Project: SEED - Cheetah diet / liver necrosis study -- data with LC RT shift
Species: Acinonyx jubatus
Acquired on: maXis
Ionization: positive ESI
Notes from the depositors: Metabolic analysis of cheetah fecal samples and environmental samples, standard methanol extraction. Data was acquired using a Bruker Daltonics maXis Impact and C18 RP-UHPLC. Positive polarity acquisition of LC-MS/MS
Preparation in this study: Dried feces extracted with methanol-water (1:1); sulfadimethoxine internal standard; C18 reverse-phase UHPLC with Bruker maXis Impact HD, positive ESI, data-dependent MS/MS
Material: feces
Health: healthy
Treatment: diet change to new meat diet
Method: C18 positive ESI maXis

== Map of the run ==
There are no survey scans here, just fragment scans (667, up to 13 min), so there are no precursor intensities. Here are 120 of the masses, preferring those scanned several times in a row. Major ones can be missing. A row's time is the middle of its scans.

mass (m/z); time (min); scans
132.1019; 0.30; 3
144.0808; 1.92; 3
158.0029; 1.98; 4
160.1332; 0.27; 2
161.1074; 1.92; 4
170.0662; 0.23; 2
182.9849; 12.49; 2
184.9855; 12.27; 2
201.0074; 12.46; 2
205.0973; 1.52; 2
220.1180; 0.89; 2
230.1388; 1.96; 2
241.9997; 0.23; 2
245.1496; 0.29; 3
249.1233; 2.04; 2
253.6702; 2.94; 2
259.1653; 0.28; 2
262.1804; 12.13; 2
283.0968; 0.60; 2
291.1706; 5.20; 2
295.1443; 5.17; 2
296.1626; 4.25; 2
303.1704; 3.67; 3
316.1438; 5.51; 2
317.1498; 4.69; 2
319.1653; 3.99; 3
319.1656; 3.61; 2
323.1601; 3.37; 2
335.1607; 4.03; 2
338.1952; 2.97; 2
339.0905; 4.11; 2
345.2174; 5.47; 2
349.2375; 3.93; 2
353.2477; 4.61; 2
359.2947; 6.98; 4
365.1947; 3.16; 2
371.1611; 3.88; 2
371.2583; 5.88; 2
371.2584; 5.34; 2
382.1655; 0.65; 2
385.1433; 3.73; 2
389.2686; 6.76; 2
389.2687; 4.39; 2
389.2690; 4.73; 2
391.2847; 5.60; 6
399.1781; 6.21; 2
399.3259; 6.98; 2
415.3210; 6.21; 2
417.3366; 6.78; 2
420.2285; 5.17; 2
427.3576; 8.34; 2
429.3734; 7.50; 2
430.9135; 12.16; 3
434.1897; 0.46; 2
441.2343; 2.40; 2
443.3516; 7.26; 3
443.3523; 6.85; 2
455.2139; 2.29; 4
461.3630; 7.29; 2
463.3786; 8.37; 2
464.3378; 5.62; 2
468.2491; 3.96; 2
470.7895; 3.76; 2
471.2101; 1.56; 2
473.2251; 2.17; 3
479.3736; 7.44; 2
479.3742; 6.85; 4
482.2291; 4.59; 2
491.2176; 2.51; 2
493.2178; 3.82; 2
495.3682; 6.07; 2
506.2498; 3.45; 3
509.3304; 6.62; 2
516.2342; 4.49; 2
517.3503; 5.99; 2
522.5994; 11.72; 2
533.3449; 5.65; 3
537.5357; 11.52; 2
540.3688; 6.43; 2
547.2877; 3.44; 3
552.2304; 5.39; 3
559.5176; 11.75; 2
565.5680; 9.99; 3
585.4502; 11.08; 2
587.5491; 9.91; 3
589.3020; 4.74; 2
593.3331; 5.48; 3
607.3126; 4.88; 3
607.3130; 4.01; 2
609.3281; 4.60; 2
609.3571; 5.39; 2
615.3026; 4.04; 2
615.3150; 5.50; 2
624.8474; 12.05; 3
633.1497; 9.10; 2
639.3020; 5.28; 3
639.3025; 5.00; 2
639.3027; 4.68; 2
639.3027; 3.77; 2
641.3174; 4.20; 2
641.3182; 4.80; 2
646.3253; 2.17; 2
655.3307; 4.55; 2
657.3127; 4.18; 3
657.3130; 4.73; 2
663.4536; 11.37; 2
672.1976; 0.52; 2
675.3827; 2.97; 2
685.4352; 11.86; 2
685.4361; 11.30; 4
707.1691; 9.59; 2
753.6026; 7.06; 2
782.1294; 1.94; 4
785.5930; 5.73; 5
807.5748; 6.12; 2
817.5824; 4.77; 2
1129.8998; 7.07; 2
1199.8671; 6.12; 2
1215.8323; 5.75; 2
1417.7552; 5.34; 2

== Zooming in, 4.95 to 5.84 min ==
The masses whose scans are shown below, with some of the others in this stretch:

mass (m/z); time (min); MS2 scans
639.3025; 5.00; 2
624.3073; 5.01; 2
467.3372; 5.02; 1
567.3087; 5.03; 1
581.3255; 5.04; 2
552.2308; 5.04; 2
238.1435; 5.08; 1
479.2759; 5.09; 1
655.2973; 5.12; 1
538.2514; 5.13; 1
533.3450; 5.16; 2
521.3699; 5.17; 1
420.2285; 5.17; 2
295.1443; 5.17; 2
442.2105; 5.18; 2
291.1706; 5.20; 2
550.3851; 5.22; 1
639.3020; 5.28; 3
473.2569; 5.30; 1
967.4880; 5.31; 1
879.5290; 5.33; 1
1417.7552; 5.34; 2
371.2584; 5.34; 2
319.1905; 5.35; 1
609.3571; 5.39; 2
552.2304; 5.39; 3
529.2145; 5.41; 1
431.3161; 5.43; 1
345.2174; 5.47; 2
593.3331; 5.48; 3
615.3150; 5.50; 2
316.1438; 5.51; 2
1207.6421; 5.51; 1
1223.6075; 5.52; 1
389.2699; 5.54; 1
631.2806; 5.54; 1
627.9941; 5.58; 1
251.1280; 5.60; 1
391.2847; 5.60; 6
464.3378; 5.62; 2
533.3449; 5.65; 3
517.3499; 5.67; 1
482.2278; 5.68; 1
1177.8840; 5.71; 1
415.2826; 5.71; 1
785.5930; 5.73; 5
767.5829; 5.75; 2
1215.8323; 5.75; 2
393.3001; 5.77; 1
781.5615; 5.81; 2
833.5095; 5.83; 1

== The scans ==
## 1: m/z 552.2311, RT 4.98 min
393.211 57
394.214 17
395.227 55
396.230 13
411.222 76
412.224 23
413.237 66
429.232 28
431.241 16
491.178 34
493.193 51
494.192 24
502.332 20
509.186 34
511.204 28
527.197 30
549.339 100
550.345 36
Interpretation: No annotation.

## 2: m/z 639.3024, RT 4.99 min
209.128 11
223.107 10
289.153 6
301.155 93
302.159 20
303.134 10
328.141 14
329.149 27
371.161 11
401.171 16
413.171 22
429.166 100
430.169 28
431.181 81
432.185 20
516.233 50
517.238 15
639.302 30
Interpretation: Candidate ion formulas, none certain: C33H43N4O9+, score 0.23.

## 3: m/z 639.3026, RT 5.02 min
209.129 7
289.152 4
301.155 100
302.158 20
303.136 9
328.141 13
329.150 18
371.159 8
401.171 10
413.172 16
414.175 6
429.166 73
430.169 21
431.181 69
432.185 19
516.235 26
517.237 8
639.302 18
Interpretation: Candidate ion formulas, none certain: C33H43N4O9+, score 0.23.

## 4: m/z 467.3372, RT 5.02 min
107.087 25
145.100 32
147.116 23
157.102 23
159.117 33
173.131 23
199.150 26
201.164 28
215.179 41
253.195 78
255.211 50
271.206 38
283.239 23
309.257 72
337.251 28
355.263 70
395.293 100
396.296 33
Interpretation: Likely formula C27H46O6 ([M+H]+, ion C27H47O6+). Confidence 0.93.
Ranked candidates for C27H46O6 [M+H]+: CC(CCC(O)C(C)C1CCC2C3C(O)CC4CC(O)CCC4(C)C3CC(O)C12C)C(=O)O: 14% | CC(CCC(O)C(C)C1C(O)CC2C3C(O)CC4CC(O)CCC4(C)C3CCC21C)C(=O)O: 11% | CC(CCC(O)C(C)C1CC(O)C2C3C(O)CC4CC(O)CCC4(C)C3CCC12C)C(=O)O: 5% | CC(CCC(O)C(C)C(=O)O)C1C(O)CC2C3C(O)CC4CC(O)CCC4(C)C3CCC21C: 3% | CC(CCC(O)C(C)C(=O)O)C1CCC2C3C(O)CC4CC(O)CCC4(C)C3CC(O)C12C: 3% | none of these: 64%
Assigned peaks: 145.100 = C11H13+ | 157.102 = C12H13+ | 159.117 = C12H15+ | 201.164 = C15H21+ | 215.179 = C16H23+ | 253.195 = C19H25+ | 255.211 = C19H27+ | 355.263 = C24H35O2+ | 395.293 = C27H39O2+

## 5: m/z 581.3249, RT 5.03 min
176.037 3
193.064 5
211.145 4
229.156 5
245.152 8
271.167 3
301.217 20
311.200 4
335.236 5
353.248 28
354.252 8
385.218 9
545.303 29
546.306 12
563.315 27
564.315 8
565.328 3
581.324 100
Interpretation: Precursor loses H2O to 563.315, 2 H2O to 545.303.

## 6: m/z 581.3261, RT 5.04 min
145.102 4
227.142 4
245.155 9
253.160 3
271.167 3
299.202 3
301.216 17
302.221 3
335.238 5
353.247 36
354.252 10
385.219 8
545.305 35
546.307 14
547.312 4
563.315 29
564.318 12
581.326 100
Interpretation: Precursor loses H2O to 563.315, 2 H2O to 545.305.

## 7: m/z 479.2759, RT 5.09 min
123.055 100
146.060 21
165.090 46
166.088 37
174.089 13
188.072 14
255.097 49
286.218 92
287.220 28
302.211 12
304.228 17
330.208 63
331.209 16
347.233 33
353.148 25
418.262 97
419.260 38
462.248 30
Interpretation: The ion is C25H39N2O7+. Confidence 0.92.
Assigned peaks: 123.055 = C6H7N2O+ | 146.060 = C9H8NO+ | 165.090 = C10H13O2+ | 255.097 = C11H15N2O5+ | 286.218 = C19H28NO+ | 302.211 = C19H28NO2+ | 347.233 = C20H31N2O3+ | 353.148 = C17H23NO7+• | 462.248 = C25H36NO7+

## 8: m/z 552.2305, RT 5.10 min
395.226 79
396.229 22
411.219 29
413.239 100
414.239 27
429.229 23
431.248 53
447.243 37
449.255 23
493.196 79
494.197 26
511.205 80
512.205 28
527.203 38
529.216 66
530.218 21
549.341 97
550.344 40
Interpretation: No confident match or formula.

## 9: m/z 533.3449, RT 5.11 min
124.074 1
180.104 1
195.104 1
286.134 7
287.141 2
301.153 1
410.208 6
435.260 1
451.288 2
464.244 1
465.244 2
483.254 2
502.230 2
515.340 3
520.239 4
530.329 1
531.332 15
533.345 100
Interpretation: Tentative composition C29H50NaO7+.

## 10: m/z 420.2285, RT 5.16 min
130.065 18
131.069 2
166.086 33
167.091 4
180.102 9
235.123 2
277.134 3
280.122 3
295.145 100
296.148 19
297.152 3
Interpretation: Tentative composition C25H30N3O3+. Confidence 0.61.
Assigned peaks: 130.065 = C9H8N+ | 166.086 = C9H12NO2+ | 180.102 = C10H14NO2+ | 295.145 = C18H19N2O2+

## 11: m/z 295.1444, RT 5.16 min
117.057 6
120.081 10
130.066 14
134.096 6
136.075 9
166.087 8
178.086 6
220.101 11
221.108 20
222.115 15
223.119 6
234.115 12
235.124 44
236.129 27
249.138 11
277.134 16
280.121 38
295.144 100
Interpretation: The ion is C18H19N2O2+. Confidence 0.99.
Assigned peaks: 117.057 = C8H7N+• | 120.081 = C8H10N+ | 130.066 = C9H8N+ | 134.096 = C9H12N+ | 136.075 = C8H10NO+ | 166.087 = C9H12NO2+ | 178.086 = C10H12NO2+ | 221.108 = C15H13N2+ | 222.115 = C15H14N2+• | 234.115 = C16H14N2+• | 235.124 = C16H15N2+ | 249.138 = C17H17N2+ | 277.134 = C18H17N2O+ | 280.121 = C17H16N2O2+• | 295.144 = precursor

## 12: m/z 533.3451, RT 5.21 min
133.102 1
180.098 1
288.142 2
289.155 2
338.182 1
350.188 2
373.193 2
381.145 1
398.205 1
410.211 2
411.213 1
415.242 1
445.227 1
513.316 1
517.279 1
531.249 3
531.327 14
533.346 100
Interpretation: Tentative composition C29H50NaO7+.

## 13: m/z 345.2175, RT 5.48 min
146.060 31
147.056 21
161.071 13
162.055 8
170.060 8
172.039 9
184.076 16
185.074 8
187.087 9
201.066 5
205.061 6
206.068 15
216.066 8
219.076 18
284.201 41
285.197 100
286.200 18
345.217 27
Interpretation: Likely formula C20H28N2O3 ([M+H]+, ion C20H29N2O3+). Confidence 0.85.
Assigned peaks: 146.060 = C9H8NO+ | 147.056 = C8H7N2O+ | 161.071 = C9H9N2O+ | 162.055 = C9H8NO2+ | 170.060 = C11H8NO+ | 172.039 = C10H6NO2+ | 184.076 = C12H10NO+ | 187.087 = C11H11N2O+ | 201.066 = C11H9N2O2+ | 205.061 = C10H9N2O3+ | 206.068 = C10H10N2O3+• | 216.066 = C12H10NO3+ | 219.076 = C11H11N2O3+ | 284.201 = C19H26NO+ | 285.197 = C18H25N2O+ | 345.217 = precursor

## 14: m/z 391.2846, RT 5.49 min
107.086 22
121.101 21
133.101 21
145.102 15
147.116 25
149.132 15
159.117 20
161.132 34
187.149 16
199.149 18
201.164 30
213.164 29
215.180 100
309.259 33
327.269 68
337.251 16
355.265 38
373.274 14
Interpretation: [M+H]+, C24H38O4, CC(CCC(=O)O)C1CCC2C3CCC4CC(O)CCC4(C)C3CC(=O)C12C, 12-Ketolithocholic acid [level 2].
Assigned peaks: 107.086 = C8H11+ | 121.101 = C9H13+ | 133.101 = C10H13+ | 145.102 = C11H13+ | 147.116 = C11H15+ | 149.132 = C11H17+ | 159.117 = C12H15+ | 161.132 = C12H17+ | 187.149 = C14H19+ | 199.149 = C15H19+ | 201.164 = C15H21+ | 213.164 = C16H21+ | 215.180 = C16H23+ | 309.259 = C23H33+ | 327.269 = C23H35O+ | 373.274 = C24H37O3+

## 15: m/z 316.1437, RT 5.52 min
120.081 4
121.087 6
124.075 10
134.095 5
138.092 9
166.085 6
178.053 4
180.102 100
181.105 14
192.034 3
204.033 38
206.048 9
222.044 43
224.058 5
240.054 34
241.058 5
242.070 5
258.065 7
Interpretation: Reads as calcium adduct ion (CaC13H26NO5+). Confidence 0.51.

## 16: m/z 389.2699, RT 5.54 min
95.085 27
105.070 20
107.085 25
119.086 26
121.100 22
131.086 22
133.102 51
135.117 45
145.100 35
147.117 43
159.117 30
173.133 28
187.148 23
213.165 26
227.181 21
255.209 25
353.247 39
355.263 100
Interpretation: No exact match. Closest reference: 3a,4b,7a-trihydroxy-5b-cholanoic acid, CC(CCC(=O)O)C1CCC2C3C(O)CC4C(O)C(O)CCC4(C)C3CCC12C ([M+H-2H2O]+ 373.2737), shifted by +15.9949 (+O). (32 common, 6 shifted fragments) Ion formula C24H37O4+. Suggests an extra oxygen (hydroxylated or oxidized form). Treat the relationship as a lead only.
Assigned peaks: 95.085 = C7H11+ | 105.070 = C8H9+ | 107.085 = C8H11+ | 119.086 = C9H11+ | 131.086 = C10H11+ | 133.102 = C10H13+ | 135.117 = C10H15+ | 145.100 = C11H13+ | 147.117 = C11H15+ | 159.117 = C12H15+ | 173.133 = C13H17+ | 187.148 = C14H19+ | 213.165 = C16H21+ | 353.247 = C24H33O2+

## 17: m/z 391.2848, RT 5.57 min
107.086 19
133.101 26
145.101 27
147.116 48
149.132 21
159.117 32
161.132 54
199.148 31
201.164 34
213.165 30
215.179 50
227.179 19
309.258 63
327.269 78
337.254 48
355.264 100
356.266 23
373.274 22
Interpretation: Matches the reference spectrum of 12-Ketolithocholic acid. Formula C24H38O4, ion [M+H]+, structure CC(CCC(=O)O)C1CCC2C3CCC4CC(O)CCC4(C)C3CC(=O)C12C.
Assigned peaks: 107.086 = C8H11+ | 133.101 = C10H13+ | 145.101 = C11H13+ | 147.116 = C11H15+ | 149.132 = C11H17+ | 159.117 = C12H15+ | 161.132 = C12H17+ | 199.148 = C15H19+ | 201.164 = C15H21+ | 215.179 = C16H23+ | 227.179 = C17H23+ | 309.258 = C23H33+ | 327.269 = C23H35O+ | 355.264 = C24H35O2+ | 373.274 = C24H37O3+

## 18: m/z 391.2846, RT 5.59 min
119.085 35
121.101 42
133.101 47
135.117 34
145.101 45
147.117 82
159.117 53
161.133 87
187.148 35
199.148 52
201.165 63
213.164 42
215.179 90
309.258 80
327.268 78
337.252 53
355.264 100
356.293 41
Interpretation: C24H38O4, seen as [M+H]+. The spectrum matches 12-Ketolithocholic acid, CC(CCC(=O)O)C1CCC2C3CCC4CC(O)CCC4(C)C3CC(=O)C12C (MSI level 2).
Assigned peaks: 119.085 = C9H11+ | 121.101 = C9H13+ | 133.101 = C10H13+ | 135.117 = C10H15+ | 145.101 = C11H13+ | 147.117 = C11H15+ | 159.117 = C12H15+ | 161.133 = C12H17+ | 187.148 = C14H19+ | 199.148 = C15H19+ | 201.165 = C15H21+ | 213.164 = C16H21+ | 215.179 = C16H23+ | 309.258 = C23H33+ | 327.268 = C23H35O+ | 337.252 = C24H33O+ | 355.264 = C24H35O2+

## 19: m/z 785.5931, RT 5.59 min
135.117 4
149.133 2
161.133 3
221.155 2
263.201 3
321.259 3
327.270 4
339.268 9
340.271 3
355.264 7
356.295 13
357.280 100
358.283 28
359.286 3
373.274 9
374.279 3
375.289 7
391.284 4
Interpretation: The ion is C48H81O8+. Confidence 1.00.
Assigned peaks: 135.117 = C10H15+ | 339.268 = C24H35O+ | 355.264 = C24H35O2+ | 357.280 = C24H37O2+ | 373.274 = C24H37O3+ | 375.289 = C24H39O3+ | 391.284 = C24H39O4+

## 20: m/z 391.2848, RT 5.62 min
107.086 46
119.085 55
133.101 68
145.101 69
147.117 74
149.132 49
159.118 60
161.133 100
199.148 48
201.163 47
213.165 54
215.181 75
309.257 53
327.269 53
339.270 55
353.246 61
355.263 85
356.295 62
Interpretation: The ion is C24H39O4+. Possibly formed in the source. Confidence 1.00.
Assigned peaks: 107.086 = C8H11+ | 119.085 = C9H11+ | 133.101 = C10H13+ | 145.101 = C11H13+ | 147.117 = C11H15+ | 149.132 = C11H17+ | 159.118 = C12H15+ | 161.133 = C12H17+ | 199.148 = C15H19+ | 201.163 = C15H21+ | 213.165 = C16H21+ | 309.257 = C23H33+ | 327.269 = C23H35O+ | 355.263 = C24H35O2+

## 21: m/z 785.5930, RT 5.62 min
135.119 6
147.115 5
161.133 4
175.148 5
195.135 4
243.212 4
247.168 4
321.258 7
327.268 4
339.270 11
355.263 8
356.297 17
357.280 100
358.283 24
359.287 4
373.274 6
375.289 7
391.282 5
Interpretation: The ion is C48H81O8+. Confidence 1.00.
Assigned peaks: 161.133 = C12H17+ | 175.148 = C13H19+ | 321.258 = C24H33+ | 327.268 = C23H35O+ | 355.263 = C24H35O2+ | 357.280 = C24H37O2+ | 373.274 = C24H37O3+ | 375.289 = C24H39O3+

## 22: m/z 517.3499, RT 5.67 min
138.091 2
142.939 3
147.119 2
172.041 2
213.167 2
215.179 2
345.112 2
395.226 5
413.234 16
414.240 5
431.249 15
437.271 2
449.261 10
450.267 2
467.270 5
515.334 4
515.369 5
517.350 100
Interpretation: Tentative composition C29H50NaO6+.

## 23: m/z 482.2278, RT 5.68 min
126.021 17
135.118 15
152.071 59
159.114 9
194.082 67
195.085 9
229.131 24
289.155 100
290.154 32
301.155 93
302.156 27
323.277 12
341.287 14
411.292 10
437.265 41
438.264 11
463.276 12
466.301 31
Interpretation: Likely formula C26H31N3O6 ([M+H]+, ion C26H32N3O6+). Confidence 0.84.
Assigned peaks: 135.118 = C10H15+ | 152.071 = C8H10NO2+ | 194.082 = C10H12NO3+ | 289.155 = C16H21N2O3+ | 290.154 = C20H20NO+ | 301.155 = C17H21N2O3+

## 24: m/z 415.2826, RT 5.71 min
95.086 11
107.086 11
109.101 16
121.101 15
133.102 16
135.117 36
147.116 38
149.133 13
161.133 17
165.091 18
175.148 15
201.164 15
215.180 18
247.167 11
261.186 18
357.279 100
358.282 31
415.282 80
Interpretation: Putatively ChenoDeoxyCholic acid (C24H40O4, [M+Na]+): CC(CCC(=O)O)C1CCC2C3C(O)CC4CC(O)CCC4(C)C3CCC12C Ambiguous: CC(CCC(=O)O)C1CCC2C3CCC4C(O)C(O)CCC4(C)C3CCC12C fits too.
Assigned peaks: 95.086 = C7H11+ | 107.086 = C8H11+ | 109.101 = C8H13+ | 121.101 = C9H13+ | 133.102 = C10H13+ | 135.117 = C10H15+ | 149.133 = C11H17+ | 161.133 = C12H17+ | 175.148 = C13H19+ | 201.164 = C15H21+ | 215.180 = C16H23+ | 247.167 = C14H24NaO2+ | 261.186 = C17H25O2+ | 357.279 = C24H37O2+ | 415.282 = precursor

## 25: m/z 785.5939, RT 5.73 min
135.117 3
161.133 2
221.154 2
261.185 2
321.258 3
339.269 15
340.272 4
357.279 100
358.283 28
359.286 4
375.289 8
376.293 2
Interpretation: Comes out with scan 24, and together they fit one molecule, C24H40O4, as [M+Na]+ there and [2M+H]+ here. The ion is then C48H81O8+.
Assigned peaks: 339.269 = C24H35O+ | 357.279 = C24H37O2+ | 375.289 = C24H39O3+

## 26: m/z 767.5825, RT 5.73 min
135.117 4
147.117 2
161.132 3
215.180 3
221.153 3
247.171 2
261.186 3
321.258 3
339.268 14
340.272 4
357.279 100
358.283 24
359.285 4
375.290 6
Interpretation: Likely formula C48H78O7 ([M+H]+, ion C48H79O7+). Confidence 0.91. Class: Steroids and steroid derivatives.
Ranked candidates for C48H78O7 [M+H]+: CC(CCC(=O)OC1CCC2(C)C(C1)CC(O)C1C2CCC2(C)C(C(C)CCC(=O)O)CCC12)C1CCC2C3C(O)CC4CC(O)CCC4(C)C3CCC12C: 12% | CC(CCC(=O)OC1CCC2(C)C(CCC3C2CC(O)C2(C)C(C(C)CCC(=O)O)CCC32)C1)C1CCC2C3CCC4CC(O)CCC4(C)C3CC(O)C12C: 8% | CC(CCC(=O)O)C1CCC2C3C(O)CC4CC(OC(=O)CCC(C)C5CCC6C7CCC8CC(O)CCC8(C)C7CC(O)C56C)CCC4(C)C3CCC12C: 3% | CC(CCC(=O)OC1CCC2(C)C(C1)CC(O)C1C2CCC2(C)C(C(C)CCC(=O)O)CCC12)C1CCC2C3CC(O)C4CC(O)CCC4(C)C3CCC12C: 3% | CC(CCC(=O)OC1CC2CC(O)CCC2(C)C2CCC3(C)C(C(C)CCC(=O)O)CCC3C12)C1CCC2C3C(O)CC4CC(O)CCC4(C)C3CCC12C: 3% | none of these: 71%
Assigned peaks: 339.268 = C24H35O+ | 357.279 = C24H37O2+ | 375.290 = C24H39O3+

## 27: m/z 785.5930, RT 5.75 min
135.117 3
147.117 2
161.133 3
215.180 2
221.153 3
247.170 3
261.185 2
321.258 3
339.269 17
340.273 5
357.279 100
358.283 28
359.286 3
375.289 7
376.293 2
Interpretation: Comes out with scan 24, and the two masses fit one molecule, C24H40O4, as [M+Na]+ there and [2M+H]+ here. The ion is then C48H81O8+.
Assigned peaks: 339.269 = C24H35O+ | 357.279 = C24H37O2+ | 375.289 = C24H39O3+

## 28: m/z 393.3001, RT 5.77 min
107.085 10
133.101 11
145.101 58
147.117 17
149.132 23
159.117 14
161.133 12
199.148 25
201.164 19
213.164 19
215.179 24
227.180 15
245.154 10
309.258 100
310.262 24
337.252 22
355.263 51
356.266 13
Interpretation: Appears at about the same time as scan 24, and the two masses fit one molecule, C24H40O4, as [M+Na]+ there and [M+H]+ here. From this scan alone: Tentatively Deoxycholic acid, CC(CCC(=O)O)C1CCC2C3CCC4CC(O)CCC4(C)C3CC(O)C12C or a related isomer (C24H40O4, [M+H]+). Confidence 0.58.
Ranked candidates for C24H40O4 [M+H]+: Deoxycholic acid, CC(CCC(=O)O)C1CCC2C3CCC4CC(O)CCC4(C)C3CC(O)C12C: 14% | Isodeoxycholic acid, CC(CCC(=O)O)C1CCC2C3C(O)CC4CCCCC4(C)C3CC(O)C12C: 4% | none of these: 82%
Assigned peaks: 107.085 = C8H11+ | 133.101 = C10H13+ | 145.101 = C11H13+ | 147.117 = C11H15+ | 149.132 = C11H17+ | 159.117 = C12H15+ | 161.133 = C12H17+ | 199.148 = C15H19+ | 201.164 = C15H21+ | 213.164 = C16H21+ | 215.179 = C16H23+ | 309.258 = C23H33+

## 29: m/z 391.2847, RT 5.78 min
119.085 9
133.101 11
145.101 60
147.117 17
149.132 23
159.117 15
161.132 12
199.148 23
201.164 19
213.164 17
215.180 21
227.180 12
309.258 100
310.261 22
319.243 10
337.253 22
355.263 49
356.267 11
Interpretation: Putatively 12-Ketolithocholic acid (C24H38O4, [M+H]+): CC(CCC(=O)O)C1CCC2C3CCC4CC(O)CCC4(C)C3CC(=O)C12C.
Assigned peaks: 119.085 = C9H11+ | 133.101 = C10H13+ | 145.101 = C11H13+ | 147.117 = C11H15+ | 149.132 = C11H17+ | 159.117 = C12H15+ | 161.132 = C12H17+ | 199.148 = C15H19+ | 201.164 = C15H21+ | 213.164 = C16H21+ | 215.180 = C16H23+ | 227.180 = C17H23+ | 309.258 = C23H33+ | 319.243 = C24H31+ | 337.253 = C24H33O+ | 355.263 = C24H35O2+

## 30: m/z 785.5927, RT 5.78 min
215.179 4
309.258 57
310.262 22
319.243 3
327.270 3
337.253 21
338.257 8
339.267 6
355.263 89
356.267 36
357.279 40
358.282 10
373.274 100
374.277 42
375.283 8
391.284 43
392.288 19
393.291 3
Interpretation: Appears at about the same time as scan 24, and together they fit one molecule, C24H40O4, as [M+Na]+ there and [2M+H]+ here. The ion is then C48H81O8+.
Assigned peaks: 215.179 = C16H23+ | 309.258 = C23H33+ | 337.253 = C24H33O+ | 355.263 = C24H35O2+ | 357.279 = C24H37O2+ | 373.274 = C24H37O3+ | 391.284 = C24H39O4+

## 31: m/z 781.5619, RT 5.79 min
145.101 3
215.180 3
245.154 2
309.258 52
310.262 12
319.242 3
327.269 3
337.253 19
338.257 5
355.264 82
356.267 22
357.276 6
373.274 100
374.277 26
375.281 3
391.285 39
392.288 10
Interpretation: The ion is C48H77O8+. Confidence 1.00.
Assigned peaks: 309.258 = C23H33+ | 337.253 = C24H33O+ | 355.264 = C24H35O2+ | 373.274 = C24H37O3+ | 391.285 = C24H39O4+

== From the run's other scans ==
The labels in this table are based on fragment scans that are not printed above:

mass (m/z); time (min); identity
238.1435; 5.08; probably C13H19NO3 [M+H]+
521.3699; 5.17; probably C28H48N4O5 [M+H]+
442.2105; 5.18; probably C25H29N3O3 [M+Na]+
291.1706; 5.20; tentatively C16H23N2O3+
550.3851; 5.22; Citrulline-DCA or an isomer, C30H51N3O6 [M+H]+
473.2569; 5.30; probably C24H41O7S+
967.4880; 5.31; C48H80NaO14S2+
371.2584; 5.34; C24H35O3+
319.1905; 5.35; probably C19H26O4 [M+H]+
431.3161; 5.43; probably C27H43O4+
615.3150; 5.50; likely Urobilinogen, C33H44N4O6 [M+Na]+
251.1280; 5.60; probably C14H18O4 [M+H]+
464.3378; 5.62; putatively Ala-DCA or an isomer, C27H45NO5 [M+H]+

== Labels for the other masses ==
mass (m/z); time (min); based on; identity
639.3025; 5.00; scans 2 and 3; unassigned
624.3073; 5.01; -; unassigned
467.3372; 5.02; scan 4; probably C27H46O6 [M+H]+
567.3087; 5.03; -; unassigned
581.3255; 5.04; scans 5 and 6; unassigned
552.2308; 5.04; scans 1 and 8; unassigned
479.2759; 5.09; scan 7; C25H39N2O7+
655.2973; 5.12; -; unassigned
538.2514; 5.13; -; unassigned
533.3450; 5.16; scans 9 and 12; tentatively C29H50NaO7+
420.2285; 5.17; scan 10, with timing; probably [M+H]+ of the molecule that gives 442.2105 (C25H29N3O3)
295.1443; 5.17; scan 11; C18H19N2O2+
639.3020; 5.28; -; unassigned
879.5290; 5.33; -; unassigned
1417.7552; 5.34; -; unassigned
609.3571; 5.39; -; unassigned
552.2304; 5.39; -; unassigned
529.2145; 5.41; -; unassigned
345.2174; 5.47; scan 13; probably C20H28N2O3 [M+H]+
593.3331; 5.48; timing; probably [M+H]+ of the molecule that gives 615.3150 (likely Urobilinogen)
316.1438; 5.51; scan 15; probably a calcium adduct ion
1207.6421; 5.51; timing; probably [2M+Na]+ of the molecule that gives 615.3150 (likely Urobilinogen)
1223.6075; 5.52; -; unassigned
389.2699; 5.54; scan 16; C24H37O4+
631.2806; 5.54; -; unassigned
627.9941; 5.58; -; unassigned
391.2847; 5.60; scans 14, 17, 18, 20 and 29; putatively 12-Ketolithocholic acid, C24H38O4 [M+H]+
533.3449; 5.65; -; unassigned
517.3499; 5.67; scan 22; tentatively C29H50NaO6+
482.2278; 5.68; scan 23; probably C26H31N3O6 [M+H]+
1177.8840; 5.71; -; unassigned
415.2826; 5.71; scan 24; putatively ChenoDeoxyCholic acid or an isomer, C24H40O4 [M+Na]+
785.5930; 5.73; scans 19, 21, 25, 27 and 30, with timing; probably [2M+H]+ of the molecule that gives 415.2826 (putatively ChenoDeoxyCholic acid or an isomer)
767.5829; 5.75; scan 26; probably C48H78O7 [M+H]+
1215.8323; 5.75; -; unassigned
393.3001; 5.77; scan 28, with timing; tentatively Deoxycholic acid or an isomer, C24H40O4 [M+H]+, though it may just be [M+H]+ of the molecule that gives 415.2826 (putatively ChenoDeoxyCholic acid or an isomer)
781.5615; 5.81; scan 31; C48H77O8+
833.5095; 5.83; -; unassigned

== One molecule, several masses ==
- At 5.18 min, 2 masses probably come from one molecule, C25H29N3O3: 442.2105 [M+Na]+ and 420.2285 [M+H]+.
- At 5.50 min, 3 masses probably come from one molecule, likely Urobilinogen (C33H44N4O6): 615.3150 [M+Na]+, 593.3331 [M+H]+ and 1207.6421 [2M+Na]+.
- At 5.71 min, 2 masses probably come from one molecule, putatively ChenoDeoxyCholic acid or an isomer (C24H40O4): 415.2826 [M+Na]+ and 785.5930 [2M+H]+.